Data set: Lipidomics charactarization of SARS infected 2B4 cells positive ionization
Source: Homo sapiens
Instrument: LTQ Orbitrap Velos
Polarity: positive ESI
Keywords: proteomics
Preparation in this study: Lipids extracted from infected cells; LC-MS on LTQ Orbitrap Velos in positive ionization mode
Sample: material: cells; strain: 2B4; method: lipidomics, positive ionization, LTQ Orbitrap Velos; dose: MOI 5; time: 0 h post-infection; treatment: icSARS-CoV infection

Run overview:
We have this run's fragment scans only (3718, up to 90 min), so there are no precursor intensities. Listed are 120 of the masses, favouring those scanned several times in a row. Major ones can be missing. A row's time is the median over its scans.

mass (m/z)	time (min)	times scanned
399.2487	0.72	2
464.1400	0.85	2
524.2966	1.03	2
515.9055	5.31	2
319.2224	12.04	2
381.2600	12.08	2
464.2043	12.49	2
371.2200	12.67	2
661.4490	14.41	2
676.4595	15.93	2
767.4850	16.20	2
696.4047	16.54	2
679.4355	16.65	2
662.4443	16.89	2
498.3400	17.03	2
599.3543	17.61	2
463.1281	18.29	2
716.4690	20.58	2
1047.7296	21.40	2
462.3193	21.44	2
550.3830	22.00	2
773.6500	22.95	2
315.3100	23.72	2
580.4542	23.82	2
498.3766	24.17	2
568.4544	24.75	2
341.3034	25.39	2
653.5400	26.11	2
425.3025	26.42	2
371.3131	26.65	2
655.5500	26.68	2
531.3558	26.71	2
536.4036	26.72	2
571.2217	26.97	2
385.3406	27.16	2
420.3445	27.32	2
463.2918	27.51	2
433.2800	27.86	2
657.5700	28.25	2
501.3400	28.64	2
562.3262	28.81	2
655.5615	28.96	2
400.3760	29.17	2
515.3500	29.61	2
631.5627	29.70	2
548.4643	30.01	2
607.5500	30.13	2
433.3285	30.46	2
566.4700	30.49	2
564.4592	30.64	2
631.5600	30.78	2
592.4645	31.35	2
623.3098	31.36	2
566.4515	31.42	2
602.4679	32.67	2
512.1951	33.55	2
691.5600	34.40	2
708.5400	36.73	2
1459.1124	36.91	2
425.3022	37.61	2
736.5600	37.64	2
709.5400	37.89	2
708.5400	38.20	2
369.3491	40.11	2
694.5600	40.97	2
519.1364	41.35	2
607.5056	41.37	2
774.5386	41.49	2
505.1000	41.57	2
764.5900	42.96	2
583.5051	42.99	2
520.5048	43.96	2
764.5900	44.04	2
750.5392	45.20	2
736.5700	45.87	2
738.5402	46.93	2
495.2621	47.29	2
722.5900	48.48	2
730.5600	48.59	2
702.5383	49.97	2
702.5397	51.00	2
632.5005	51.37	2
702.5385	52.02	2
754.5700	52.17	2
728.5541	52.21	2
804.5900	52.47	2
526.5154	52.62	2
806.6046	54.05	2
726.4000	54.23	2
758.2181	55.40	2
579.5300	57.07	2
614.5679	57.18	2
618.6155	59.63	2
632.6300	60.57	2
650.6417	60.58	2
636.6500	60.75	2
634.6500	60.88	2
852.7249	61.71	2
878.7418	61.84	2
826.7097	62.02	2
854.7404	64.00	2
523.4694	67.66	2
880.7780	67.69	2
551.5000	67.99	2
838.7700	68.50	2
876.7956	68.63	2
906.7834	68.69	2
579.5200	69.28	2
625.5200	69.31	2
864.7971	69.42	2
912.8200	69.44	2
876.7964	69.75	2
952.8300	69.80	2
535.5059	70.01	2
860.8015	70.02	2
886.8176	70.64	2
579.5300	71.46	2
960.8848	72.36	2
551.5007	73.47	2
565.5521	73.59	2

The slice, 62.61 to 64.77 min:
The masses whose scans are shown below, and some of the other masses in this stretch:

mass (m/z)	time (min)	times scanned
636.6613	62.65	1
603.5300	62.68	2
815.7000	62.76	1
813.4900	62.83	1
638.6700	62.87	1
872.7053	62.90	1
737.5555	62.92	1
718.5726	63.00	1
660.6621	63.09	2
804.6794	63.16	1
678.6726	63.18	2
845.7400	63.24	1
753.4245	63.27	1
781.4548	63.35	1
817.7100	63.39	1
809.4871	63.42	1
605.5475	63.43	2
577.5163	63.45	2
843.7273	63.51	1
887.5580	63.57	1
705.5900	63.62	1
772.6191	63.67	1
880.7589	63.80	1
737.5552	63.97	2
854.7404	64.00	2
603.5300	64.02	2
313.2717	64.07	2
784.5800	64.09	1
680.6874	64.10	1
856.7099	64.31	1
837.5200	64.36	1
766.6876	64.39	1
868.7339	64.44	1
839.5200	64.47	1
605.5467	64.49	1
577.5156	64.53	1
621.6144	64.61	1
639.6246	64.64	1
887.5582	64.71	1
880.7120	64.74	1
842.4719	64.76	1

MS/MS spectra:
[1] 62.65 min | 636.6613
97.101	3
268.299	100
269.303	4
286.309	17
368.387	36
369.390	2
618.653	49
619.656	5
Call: [M+H]+ of C42H85NO2; a weak lead is N-[(2S,3R)-3-hydroxyoctadecan-2-yl]tetracosanamide, CCCCCCCCCCCCCCCCCCCCCCCC(=O)NC(C)C(O)CCCCCCCCCCCCCCC or something close to it. Estimated probability 0.53.
Peak assignments:
268.299 C18H38N+
286.309 C18H40NO+
368.387 C24H50NO+
618.653 C42H84NO+ (loss of H2O)

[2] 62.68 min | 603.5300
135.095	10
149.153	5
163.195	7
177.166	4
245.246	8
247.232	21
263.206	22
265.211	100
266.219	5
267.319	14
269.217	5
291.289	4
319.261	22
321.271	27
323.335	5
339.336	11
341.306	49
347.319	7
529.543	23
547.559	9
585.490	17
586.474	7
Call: Ion formula probably C39H71O4+. This scan alone may not settle the call. Some main peaks are unassigned, so the spectrum may be mixed.

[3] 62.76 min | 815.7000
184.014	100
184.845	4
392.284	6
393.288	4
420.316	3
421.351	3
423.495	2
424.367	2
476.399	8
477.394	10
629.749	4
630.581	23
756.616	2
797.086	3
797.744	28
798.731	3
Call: Ion formula probably C47H96N2O6P+.

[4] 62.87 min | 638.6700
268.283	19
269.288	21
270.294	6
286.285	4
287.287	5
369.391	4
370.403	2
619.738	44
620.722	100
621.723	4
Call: Reads as inorganic or metal-containing ion. This scan alone may not settle the call. Estimated probability 0.78.

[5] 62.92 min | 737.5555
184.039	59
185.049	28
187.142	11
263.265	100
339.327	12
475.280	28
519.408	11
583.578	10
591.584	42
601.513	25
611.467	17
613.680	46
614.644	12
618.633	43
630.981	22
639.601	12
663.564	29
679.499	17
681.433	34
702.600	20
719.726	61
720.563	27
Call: Ion formula probably C42H78N2O6P+. This scan alone may not settle the call. Some main peaks are unassigned, so the spectrum may be mixed.

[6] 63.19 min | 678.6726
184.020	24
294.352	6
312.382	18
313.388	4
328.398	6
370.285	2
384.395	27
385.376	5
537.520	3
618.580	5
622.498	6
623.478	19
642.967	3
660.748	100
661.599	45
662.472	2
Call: Ion formula probably C44H88NO3+. This scan alone may not settle the call.

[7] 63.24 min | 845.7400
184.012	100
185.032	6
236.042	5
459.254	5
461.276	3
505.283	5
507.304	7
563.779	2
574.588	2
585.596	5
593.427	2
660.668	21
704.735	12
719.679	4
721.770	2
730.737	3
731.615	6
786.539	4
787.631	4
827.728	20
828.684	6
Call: A weak lead: SM 44:0;O2, C49H101N2O6P, [M+H]+. This scan alone may not settle the call. Estimated probability 0.51.

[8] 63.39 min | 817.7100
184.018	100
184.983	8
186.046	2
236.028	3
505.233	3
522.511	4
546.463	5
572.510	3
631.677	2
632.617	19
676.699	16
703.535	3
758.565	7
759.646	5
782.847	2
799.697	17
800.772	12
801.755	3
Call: Ion formula probably C47H98N2O6P+. This scan alone may not settle the call.

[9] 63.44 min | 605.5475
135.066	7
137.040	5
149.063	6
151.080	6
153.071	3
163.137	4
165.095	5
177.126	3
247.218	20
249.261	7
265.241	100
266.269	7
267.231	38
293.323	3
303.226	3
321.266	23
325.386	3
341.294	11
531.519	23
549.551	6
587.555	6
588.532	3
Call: Ion formula probably C39H73O4+. This scan alone may not settle the call.

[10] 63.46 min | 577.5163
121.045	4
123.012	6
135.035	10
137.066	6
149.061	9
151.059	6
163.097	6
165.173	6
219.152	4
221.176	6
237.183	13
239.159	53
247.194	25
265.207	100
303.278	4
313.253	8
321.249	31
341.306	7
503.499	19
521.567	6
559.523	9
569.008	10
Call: Ion formula probably C37H69O4+. This scan alone may not settle the call.

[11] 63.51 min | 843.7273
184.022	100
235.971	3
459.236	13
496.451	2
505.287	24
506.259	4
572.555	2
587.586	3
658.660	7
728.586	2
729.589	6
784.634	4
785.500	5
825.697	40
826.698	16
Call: Ion formula probably C49H100N2O6P+. This scan alone may not settle the call. Some main peaks are unassigned, so the spectrum may be mixed.

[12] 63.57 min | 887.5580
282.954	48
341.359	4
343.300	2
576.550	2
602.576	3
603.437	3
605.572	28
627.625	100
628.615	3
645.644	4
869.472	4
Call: Ion formula probably C47H84O13P+. This scan alone may not settle the call.

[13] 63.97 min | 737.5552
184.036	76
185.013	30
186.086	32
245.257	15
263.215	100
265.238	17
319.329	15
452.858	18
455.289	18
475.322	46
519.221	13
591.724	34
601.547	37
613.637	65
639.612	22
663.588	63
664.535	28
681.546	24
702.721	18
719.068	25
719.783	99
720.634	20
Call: Ion formula probably C42H78N2O6P+. This scan alone may not settle the call.

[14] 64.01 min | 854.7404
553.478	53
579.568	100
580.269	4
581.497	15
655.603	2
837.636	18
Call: Ion formula probably C51H100NO8+.
Peak assignments:
553.478 C34H65O5+
579.568 C38H75O3+

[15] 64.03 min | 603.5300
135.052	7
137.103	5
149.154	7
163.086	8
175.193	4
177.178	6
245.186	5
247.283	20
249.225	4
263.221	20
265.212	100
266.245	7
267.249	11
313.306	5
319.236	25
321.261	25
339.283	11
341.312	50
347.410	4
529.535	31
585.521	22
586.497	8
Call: Ion formula probably C39H71O4+. This scan alone may not settle the call.

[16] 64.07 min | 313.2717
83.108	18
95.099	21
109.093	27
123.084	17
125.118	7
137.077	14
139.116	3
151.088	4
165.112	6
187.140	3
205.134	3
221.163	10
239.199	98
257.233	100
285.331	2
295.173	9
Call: Ion formula probably C19H37O3+. Some main peaks are unassigned, so the spectrum may be mixed.

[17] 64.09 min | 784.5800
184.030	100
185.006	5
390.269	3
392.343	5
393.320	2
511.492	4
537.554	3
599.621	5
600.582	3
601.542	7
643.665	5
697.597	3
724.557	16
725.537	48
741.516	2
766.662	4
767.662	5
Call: Ion formula probably C44H83NO8P+. Estimated probability 0.58.
Peak assignments:
724.557 C42H79NO6P+ (loss of C2H4O2)

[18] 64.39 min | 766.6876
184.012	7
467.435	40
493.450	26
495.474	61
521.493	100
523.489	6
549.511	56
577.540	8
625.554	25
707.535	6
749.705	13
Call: Ion formula probably C47H92NO6+. This scan alone may not settle the call.

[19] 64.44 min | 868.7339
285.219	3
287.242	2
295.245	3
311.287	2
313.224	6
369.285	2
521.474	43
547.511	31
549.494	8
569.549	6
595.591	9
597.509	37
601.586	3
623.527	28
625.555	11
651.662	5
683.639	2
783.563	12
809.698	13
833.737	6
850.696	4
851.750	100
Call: Ion formula probably C55H98NO6+.

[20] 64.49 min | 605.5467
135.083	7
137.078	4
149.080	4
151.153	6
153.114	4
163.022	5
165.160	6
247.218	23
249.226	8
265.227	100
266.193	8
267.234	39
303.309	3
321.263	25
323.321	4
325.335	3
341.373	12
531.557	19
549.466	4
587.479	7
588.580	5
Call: The ion is C39H73O4+. This scan alone may not settle the call.

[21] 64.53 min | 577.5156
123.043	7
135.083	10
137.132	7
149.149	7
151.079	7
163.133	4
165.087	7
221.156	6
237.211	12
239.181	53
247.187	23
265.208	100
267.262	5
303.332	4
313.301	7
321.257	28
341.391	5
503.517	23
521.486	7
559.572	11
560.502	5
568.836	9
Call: Ion formula probably C37H69O4+. This scan alone may not settle the call.

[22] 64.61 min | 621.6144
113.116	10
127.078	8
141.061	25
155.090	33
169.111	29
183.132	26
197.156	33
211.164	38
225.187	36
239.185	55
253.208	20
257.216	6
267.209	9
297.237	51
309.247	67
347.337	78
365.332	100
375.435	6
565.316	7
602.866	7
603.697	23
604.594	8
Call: Ion formula probably C41H81O3+. This scan alone may not settle the call. Some main peaks are unassigned, so the spectrum may be mixed.

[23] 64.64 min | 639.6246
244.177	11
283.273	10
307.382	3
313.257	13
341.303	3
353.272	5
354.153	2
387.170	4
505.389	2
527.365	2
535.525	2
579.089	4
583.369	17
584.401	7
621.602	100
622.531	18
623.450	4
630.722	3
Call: Ion formula probably C41H83O4+. This scan alone may not settle the call. Some main peaks are unassigned, so the spectrum may be mixed.

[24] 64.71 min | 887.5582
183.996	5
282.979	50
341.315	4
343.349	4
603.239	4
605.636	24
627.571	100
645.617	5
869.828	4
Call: The ion is C45H85NaO13P+. This scan alone may not settle the call.

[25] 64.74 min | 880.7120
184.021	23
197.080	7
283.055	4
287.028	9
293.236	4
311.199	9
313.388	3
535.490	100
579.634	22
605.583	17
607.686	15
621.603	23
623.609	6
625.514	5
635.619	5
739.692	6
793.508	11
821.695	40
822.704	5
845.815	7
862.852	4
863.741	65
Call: Ion formula probably C52H99NO7P+. This scan alone may not settle the call.

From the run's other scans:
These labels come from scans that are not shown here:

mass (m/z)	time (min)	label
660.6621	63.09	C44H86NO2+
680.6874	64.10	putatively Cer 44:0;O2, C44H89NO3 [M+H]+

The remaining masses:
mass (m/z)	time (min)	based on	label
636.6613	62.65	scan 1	tentatively N-[(2S,3R)-3-hydroxyoctadecan-2-yl]tetracosanamide or an isomer, C42H85NO2 [M+H]+
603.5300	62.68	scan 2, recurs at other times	tentatively C39H71O4+ (the spectrum may be mixed) (perhaps background, or a peak's tail)
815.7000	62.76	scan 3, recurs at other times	tentatively C47H96N2O6P+ (perhaps background, or a peak's tail)
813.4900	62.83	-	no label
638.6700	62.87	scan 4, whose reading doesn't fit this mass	no label
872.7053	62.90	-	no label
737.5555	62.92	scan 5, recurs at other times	tentatively C42H78N2O6P+ (the spectrum may be mixed) (perhaps background, or a peak's tail)
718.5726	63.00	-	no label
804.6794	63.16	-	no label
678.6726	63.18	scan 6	tentatively C44H88NO3+
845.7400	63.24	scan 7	tentatively SM 44:0;O2, C49H101N2O6P [M+H]+
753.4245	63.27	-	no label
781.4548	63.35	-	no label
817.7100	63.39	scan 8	tentatively C47H98N2O6P+
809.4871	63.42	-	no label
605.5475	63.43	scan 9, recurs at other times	tentatively C39H73O4+ (perhaps background, or a peak's tail)
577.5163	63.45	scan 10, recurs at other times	tentatively C37H69O4+ (perhaps background, or a peak's tail)
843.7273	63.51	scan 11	tentatively C49H100N2O6P+ (the spectrum may be mixed)
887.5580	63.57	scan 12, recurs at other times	tentatively C47H84O13P+ (perhaps background, or a peak's tail)
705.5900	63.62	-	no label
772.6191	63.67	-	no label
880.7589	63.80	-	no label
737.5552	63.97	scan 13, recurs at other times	tentatively C42H78N2O6P+ (perhaps background, or a peak's tail)
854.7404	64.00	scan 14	tentatively C51H100NO8+
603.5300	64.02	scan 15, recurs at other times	tentatively C39H71O4+ (perhaps background, or a peak's tail)
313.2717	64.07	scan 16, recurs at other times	tentatively C19H37O3+ (the spectrum may be mixed) (perhaps background, or a peak's tail)
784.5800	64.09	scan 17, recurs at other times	tentatively C44H83NO8P+ (perhaps background, or a peak's tail)
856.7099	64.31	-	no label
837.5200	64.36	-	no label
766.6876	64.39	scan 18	tentatively C47H92NO6+
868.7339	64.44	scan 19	tentatively C55H98NO6+
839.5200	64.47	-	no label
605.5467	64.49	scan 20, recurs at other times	probably C39H73O4+ (perhaps background, or a peak's tail)
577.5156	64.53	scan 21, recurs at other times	tentatively C37H69O4+ (perhaps background, or a peak's tail)
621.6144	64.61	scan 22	tentatively C41H81O3+ (the spectrum may be mixed)
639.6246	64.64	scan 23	tentatively C41H83O4+ (the spectrum may be mixed)
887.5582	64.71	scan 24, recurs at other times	probably C45H85NaO13P+ (perhaps background, or a peak's tail)
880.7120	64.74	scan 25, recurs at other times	tentatively C52H99NO7P+ (perhaps background, or a peak's tail)
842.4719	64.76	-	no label